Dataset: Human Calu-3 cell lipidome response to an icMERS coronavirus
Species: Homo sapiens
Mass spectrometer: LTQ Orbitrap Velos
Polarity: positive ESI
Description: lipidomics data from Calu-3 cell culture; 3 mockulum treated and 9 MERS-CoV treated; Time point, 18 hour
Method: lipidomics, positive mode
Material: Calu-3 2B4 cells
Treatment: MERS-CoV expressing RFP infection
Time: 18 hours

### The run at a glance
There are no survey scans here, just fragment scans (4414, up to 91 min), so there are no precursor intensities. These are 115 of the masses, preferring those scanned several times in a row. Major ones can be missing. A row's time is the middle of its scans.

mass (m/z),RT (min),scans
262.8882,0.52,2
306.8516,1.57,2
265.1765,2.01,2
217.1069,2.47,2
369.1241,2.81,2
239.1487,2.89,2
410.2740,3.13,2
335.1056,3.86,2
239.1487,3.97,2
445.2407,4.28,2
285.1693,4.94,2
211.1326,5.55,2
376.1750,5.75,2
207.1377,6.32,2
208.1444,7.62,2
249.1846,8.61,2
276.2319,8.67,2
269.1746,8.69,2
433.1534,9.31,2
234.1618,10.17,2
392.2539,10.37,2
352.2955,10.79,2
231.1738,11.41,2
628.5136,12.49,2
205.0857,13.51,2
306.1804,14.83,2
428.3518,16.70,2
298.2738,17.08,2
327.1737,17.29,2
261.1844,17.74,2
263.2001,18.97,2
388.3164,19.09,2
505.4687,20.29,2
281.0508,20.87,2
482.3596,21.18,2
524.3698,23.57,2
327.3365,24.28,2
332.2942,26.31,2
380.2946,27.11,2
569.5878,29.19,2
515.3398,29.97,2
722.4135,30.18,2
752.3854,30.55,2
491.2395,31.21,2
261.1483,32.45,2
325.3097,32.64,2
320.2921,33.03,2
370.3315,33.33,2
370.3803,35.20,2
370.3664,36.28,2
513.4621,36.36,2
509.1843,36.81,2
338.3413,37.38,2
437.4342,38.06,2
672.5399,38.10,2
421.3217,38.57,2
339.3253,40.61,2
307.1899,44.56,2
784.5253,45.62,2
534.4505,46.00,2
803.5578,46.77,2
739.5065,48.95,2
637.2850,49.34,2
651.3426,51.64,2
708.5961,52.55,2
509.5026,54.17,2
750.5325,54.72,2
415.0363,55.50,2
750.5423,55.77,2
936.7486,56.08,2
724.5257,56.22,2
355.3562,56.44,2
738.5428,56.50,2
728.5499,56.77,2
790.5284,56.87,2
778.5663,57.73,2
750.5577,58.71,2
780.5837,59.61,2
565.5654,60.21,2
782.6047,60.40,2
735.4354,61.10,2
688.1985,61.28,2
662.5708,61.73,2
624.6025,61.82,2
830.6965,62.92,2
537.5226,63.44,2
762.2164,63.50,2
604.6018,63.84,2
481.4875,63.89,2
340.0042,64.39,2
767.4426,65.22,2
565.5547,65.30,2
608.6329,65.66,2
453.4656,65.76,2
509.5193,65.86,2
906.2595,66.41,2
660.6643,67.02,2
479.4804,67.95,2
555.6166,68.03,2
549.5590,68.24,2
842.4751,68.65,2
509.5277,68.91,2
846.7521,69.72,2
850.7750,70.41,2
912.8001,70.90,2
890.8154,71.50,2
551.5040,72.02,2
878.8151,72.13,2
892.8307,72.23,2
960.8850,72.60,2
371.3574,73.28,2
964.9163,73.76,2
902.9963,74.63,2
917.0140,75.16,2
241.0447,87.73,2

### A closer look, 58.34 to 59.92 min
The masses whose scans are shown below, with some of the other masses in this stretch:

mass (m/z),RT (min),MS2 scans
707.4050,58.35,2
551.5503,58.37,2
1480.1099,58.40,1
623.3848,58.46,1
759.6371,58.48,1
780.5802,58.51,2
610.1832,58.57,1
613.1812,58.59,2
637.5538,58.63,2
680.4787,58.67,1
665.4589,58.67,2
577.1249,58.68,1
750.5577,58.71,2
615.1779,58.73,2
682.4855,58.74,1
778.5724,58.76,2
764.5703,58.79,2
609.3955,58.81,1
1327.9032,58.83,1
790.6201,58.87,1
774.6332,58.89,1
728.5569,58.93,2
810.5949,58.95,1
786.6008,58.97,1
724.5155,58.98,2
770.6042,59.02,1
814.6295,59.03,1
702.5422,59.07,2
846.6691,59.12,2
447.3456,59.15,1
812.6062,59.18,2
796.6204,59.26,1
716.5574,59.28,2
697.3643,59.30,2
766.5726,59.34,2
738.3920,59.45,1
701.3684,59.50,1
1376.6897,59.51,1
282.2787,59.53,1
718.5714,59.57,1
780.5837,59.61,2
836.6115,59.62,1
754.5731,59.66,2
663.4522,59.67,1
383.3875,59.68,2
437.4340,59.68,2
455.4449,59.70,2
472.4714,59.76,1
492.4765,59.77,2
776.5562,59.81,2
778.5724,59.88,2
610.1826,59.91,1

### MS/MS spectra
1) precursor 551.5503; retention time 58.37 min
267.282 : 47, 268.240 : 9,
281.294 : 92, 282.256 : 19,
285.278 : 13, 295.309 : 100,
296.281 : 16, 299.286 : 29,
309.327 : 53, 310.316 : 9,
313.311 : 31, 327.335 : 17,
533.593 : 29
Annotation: The ion is C35H71N2O2+. A better scan would help confirm this.

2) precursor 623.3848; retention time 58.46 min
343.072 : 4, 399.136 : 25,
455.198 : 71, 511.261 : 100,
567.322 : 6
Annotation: Tentative formulas, best first: C38H56O5P+, score 0.37.

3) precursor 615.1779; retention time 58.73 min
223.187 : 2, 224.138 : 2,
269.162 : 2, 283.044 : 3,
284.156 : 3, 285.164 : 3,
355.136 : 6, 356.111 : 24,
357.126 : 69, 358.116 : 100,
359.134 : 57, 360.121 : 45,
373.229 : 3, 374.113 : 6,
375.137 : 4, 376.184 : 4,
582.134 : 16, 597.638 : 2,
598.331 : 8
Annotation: Tentative formulas, best first: C27H32N2NaO13+, score 0.16.

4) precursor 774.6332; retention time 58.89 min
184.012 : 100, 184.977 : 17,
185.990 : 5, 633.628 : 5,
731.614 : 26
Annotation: Ion formula probably C44H89NO7P+. A better scan would help confirm this.

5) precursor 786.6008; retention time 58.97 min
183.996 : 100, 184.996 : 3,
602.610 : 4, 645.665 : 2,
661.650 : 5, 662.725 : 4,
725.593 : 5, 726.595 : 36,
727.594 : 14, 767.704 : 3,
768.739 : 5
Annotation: Ion formula probably C44H85NO8P+. A better scan would help confirm this.

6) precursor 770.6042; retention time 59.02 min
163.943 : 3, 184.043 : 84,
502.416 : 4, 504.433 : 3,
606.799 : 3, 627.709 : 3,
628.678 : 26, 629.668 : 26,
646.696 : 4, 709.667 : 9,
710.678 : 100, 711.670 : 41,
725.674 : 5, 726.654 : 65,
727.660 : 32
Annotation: Ion formula probably C44H85NO7P+. Much of the strong signal is not assigned to this ion.

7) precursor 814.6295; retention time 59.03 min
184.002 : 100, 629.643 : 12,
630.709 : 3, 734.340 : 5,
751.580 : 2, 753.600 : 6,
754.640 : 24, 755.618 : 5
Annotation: C46H89NO8P+; most likely C46H88NO8P as [M+H]+. No structure assigned. A better scan would help confirm this. (p = 0.82)

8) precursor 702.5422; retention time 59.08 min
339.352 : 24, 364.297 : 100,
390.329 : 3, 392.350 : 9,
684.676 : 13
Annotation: C39H77NO7P+; most likely C39H76NO7P as [M+H]+. No structure assigned. (p = 0.92). Class: Glycerophospholipids. A better scan would help confirm this.
Annotated peaks: 364.297 C19H43NO3P+

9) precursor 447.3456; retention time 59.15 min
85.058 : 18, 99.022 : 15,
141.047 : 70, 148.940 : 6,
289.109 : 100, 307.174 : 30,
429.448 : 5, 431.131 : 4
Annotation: Ion formula probably C28H47O4+. A better scan would help confirm this. Much of the strong signal is not assigned to this ion.

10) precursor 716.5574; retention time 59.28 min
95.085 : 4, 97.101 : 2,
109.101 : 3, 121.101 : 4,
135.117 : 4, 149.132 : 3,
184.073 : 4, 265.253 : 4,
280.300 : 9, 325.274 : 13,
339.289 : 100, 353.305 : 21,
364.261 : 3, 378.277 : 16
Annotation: C40H79NO7P+; most likely C40H78NO7P as [M+H]+. No structure assigned. (p = 1.00).
Annotated peaks: 378.277 C19H41NO4P+; 353.305 C22H41O3+; 339.289 C21H39O3+; 325.274 C20H37O3+; 280.300 C19H38N+

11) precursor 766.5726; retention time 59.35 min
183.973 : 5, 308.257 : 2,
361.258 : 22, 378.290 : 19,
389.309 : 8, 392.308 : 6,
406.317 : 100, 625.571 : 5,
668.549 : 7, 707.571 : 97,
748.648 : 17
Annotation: The ion is C44H81NO7P+. A better scan would help confirm this.

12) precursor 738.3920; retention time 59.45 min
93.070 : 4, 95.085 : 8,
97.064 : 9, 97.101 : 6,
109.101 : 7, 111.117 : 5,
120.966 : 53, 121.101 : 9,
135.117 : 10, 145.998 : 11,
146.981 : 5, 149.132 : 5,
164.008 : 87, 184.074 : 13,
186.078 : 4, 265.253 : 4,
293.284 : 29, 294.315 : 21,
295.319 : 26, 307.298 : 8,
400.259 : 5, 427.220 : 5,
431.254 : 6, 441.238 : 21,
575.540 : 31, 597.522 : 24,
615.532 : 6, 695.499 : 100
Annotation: By mass alone: 135.117 C10H15+, 121.101 C9H13+, 111.117 C8H15+, 109.101 C8H13+, 97.101 C7H13+, 95.085 C7H11+.

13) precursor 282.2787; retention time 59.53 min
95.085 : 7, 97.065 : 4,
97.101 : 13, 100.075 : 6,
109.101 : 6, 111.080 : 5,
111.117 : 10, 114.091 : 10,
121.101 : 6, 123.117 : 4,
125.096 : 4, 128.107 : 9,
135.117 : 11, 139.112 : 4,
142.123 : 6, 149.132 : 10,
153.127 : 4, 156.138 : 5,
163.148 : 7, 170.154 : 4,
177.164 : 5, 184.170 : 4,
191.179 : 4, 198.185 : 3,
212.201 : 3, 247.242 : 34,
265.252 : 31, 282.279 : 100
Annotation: Tentatively the lipid FA 18:1 amide (C18H35NO, [M+H]+). (p = 0.61).
Annotated peaks: 282.279 precursor; 265.252 C18H33O+ loss of NH3; 247.242 C18H31+ loss of H2O + NH3; 212.201 C13H26NO+ loss of C5H10; 198.185 C12H24NO+ loss of C6H12; 184.170 C11H22NO+ loss of C7H14; 170.154 C10H20NO+; 156.138 C9H18NO+; 153.127 C10H17O+; 149.132 C11H17+; 142.123 C8H16NO+; 139.112 C9H15O+; 135.117 C10H15+; 128.107 C7H14NO+; 125.096 C8H13O+; 123.117 C9H15+; 121.101 C9H13+; 114.091 C6H12NO+; 111.117 C8H15+; 111.080 C7H11O+; 109.101 C8H13+; 100.075 C5H10NO+; 97.101 C7H13+; 97.065 C6H9O+; 95.085 C7H11+

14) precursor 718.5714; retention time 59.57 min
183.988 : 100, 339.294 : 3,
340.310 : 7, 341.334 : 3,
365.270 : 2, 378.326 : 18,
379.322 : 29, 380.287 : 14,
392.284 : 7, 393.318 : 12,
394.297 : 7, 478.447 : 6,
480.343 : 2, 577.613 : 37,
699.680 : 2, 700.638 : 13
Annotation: Ion formula probably C40H81NO7P+. A better scan would help confirm this.

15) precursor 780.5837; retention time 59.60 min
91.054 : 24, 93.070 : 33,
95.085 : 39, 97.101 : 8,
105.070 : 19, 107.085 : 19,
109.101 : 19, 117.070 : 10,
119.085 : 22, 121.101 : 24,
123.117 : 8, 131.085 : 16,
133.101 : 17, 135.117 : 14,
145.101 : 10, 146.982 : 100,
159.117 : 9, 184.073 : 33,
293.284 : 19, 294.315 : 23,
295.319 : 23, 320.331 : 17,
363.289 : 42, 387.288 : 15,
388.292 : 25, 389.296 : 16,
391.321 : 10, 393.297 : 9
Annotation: By mass alone: 159.117 C12H15+, 145.101 C11H13+, 135.117 C10H15+, 133.101 C10H13+, 131.085 C10H11+, 123.117 C9H15+, 121.101 C9H13+, 119.085 C9H11+, 117.070 C9H9+, 109.101 C8H13+, 107.085 C8H11+, 105.070 C8H9+, 97.101 C7H13+, 95.085 C7H11+, 93.070 C7H9+, 91.054 C7H7+. Possible markers: 91.054 (benzyl or tropylium).

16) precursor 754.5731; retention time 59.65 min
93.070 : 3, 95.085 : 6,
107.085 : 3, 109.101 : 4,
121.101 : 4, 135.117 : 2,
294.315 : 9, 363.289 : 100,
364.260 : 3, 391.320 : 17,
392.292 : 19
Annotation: The ion is C43H81NO7P+. (p = 1.00).
Annotated peaks: 392.292 C20H43NO4P+; 391.320 C25H43O3+; 363.289 C23H39O3+; 294.315 C20H40N+; 95.085 C7H11+

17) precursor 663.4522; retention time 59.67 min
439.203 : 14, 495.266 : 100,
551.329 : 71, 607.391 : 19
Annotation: [M+H]+ of C42H63O4P; probably Tris(2,4-di-tert-butylphenyl)phosphate, CC(C)(C)c1ccc(OP(=O)(Oc2ccc(C(C)(C)C)cc2C(C)(C)C)Oc2ccc(C(C)(C)C)cc2C(C)(C)C)c(C(C)(C)C)c1 or a near isomer. (p = 0.75).
Ranked candidates for C42H63O4P [M+H]+: Tris(2,4-di-tert-butylphenyl)phosphate, CC(C)(C)c1ccc(OP(=O)(Oc2ccc(C(C)(C)C)cc2C(C)(C)C)Oc2ccc(C(C)(C)C)cc2C(C)(C)C)c(C(C)(C)C)c1 (40%); tris(3,5-ditert-butylphenyl) phosphate, CC(C)(C)c1cc(OP(=O)(Oc2cc(C(C)(C)C)cc(C(C)(C)C)c2)Oc2cc(C(C)(C)C)cc(C(C)(C)C)c2)cc(C(C)(C)C)c1 (4%); something else (56%)
Annotated peaks: 607.391 C38H56O4P+ loss of C4H8; 551.329 C34H48O4P+; 495.266 C30H40O4P+; 439.203 C26H32O4P+

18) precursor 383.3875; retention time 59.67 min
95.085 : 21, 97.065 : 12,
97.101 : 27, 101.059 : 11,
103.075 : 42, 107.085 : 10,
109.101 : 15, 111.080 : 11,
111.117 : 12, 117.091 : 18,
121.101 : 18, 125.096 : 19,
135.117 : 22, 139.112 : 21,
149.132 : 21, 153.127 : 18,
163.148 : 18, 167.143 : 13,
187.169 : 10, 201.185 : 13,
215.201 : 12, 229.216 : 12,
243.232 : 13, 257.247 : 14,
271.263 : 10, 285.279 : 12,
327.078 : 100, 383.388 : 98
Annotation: C25H51O2+; most likely C25H50O2 as [M+H]+. No structure assigned. (p = 0.87). Class: Fatty Acyls.
Ranked candidates for C25H50O2 [M+H]+: Methyl tetracosanoate, CCCCCCCCCCCCCCCCCCCCCCCC(=O)OC (38%); something else (62%)
Annotated peaks: 383.388 precursor; 285.279 C18H37O2+ loss of C7H14; 271.263 C17H35O2+; 257.247 C16H33O2+; 243.232 C15H31O2+; 229.216 C14H29O2+; 215.201 C13H27O2+; 201.185 C12H25O2+; 187.169 C11H23O2+; 167.143 C11H19O+; 163.148 C12H19+; 153.127 C10H17O+; 149.132 C11H17+; 139.112 C9H15O+; 135.117 C10H15+; 125.096 C8H13O+; 121.101 C9H13+; 117.091 C6H13O2+; 111.117 C8H15+; 111.080 C7H11O+; 109.101 C8H13+; 107.085 C8H11+; 103.075 C5H11O2+; 101.059 C5H9O2+; 97.101 C7H13+; 97.065 C6H9O+; 95.085 C7H11+

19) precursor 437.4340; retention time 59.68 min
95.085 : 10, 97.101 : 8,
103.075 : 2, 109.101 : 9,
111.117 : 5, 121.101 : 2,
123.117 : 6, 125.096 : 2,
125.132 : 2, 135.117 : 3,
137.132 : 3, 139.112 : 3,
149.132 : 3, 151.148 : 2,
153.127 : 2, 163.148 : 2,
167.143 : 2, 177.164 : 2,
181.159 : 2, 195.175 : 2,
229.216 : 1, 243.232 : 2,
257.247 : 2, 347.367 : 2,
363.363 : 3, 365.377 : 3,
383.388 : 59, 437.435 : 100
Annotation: Tentative formulas, best first: C29H57O2+, score 0.87. Under C29H57O2+: fragment formulas: 383.388 C25H51O2+, 365.377 C25H49O+, 363.363 C25H47O+, 153.127 C10H17O+, 149.132 C11H17+, 139.112 C9H15O+, 137.132 C10H17+, 135.117 C10H15+, 123.117 C9H15+, 111.117 C8H15+, 109.101 C8H13+, 97.101 C7H13+, 95.085 C7H11+.

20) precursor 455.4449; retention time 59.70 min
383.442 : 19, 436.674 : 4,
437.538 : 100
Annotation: Ion formula probably C29H59O3+. A better scan would help confirm this. Much of the strong signal is not assigned to this ion.

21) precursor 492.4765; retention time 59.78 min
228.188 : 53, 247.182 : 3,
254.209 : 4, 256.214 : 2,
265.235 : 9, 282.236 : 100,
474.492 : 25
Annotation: The ion is C32H62NO2+. A better scan would help confirm this. Much of the strong signal is not assigned to this ion.

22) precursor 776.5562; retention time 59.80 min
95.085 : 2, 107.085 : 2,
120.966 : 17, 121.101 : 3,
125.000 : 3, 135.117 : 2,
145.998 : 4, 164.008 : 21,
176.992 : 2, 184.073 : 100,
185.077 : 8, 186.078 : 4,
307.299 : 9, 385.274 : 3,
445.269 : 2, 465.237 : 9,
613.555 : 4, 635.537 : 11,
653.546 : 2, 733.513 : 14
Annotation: Ion formula probably C43H80NNaO7P+. (p = 0.54).
Annotated peaks: 733.513 C41H75NaO7P+ loss of C2H5N; 635.537 C41H72NaO3+; 465.237 C23H39NaO6P+; 307.299 C21H39O+; 164.008 C2H8NNaO4P+

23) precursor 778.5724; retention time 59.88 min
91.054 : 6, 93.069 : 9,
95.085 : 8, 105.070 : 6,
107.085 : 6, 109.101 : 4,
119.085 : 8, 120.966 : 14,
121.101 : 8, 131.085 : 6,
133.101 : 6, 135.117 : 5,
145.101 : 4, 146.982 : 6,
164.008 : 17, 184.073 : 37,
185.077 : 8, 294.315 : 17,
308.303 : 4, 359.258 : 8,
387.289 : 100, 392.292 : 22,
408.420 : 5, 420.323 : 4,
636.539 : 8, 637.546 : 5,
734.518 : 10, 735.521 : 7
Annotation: The ion is C45H81NO7P+. (p = 1.00).
Annotated peaks: 420.323 C22H47NO4P+; 408.420 C27H54NO+; 392.292 C20H43NO4P+; 387.289 C25H39O3+; 359.258 C23H35O3+; 294.315 C20H40N+; 184.073 C5H15NO4P+; 145.101 C11H13+; 135.117 C10H15+; 133.101 C10H13+; 131.085 C10H11+; 121.101 C9H13+; 119.085 C9H11+; 109.101 C8H13+; 107.085 C8H11+; 105.070 C8H9+; 95.085 C7H11+; 93.069 C7H9+; 91.054 C7H7+

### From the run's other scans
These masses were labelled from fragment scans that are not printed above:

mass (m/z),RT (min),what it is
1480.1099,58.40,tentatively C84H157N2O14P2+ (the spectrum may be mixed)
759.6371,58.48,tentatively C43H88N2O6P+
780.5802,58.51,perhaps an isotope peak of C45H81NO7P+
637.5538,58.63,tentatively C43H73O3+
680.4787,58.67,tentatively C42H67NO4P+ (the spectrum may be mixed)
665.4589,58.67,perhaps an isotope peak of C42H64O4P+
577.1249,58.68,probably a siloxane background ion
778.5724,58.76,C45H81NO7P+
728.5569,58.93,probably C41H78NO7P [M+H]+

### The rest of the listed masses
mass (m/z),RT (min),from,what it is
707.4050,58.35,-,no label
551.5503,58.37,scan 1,probably C35H71N2O2+
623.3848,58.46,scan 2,no label
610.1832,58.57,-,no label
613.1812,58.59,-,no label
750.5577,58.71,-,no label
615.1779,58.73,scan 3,no label
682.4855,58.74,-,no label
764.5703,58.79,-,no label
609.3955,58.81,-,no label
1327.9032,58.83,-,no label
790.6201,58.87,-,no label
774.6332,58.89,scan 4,tentatively C44H89NO7P+
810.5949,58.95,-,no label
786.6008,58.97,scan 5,tentatively C44H85NO8P+
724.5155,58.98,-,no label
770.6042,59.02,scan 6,tentatively C44H85NO7P+ (the spectrum may be mixed)
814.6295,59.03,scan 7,probably C46H88NO8P [M+H]+
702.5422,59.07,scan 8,probably C39H76NO7P [M+H]+
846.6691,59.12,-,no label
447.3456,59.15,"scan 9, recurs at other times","tentatively C28H47O4+ (the spectrum may be mixed) (perhaps background, or a peak's tail)"
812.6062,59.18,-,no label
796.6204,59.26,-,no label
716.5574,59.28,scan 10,probably C40H78NO7P [M+H]+
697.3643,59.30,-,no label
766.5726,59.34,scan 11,probably C44H81NO7P+
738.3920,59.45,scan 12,no label
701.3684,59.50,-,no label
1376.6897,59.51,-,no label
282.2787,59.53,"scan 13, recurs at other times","tentatively FA 18:1 amide, C18H35NO [M+H]+, usually a lab contaminant (perhaps background, or a peak's tail)"
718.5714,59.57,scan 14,tentatively C40H81NO7P+
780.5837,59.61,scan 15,no label
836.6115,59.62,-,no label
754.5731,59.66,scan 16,C43H81NO7P+
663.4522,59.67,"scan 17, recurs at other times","likely Tris(2,4-di-tert-butylphenyl)phosphate or an isomer, C42H63O4P [M+H]+, usually a lab contaminant (perhaps background, or a peak's tail)"
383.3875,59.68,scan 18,probably C25H50O2 [M+H]+
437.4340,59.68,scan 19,no label
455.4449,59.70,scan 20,tentatively C29H59O3+ (the spectrum may be mixed)
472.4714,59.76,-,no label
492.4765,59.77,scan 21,probably C32H62NO2+ (the spectrum may be mixed)
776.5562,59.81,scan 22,tentatively C43H80NNaO7P+
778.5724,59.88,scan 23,C45H81NO7P+
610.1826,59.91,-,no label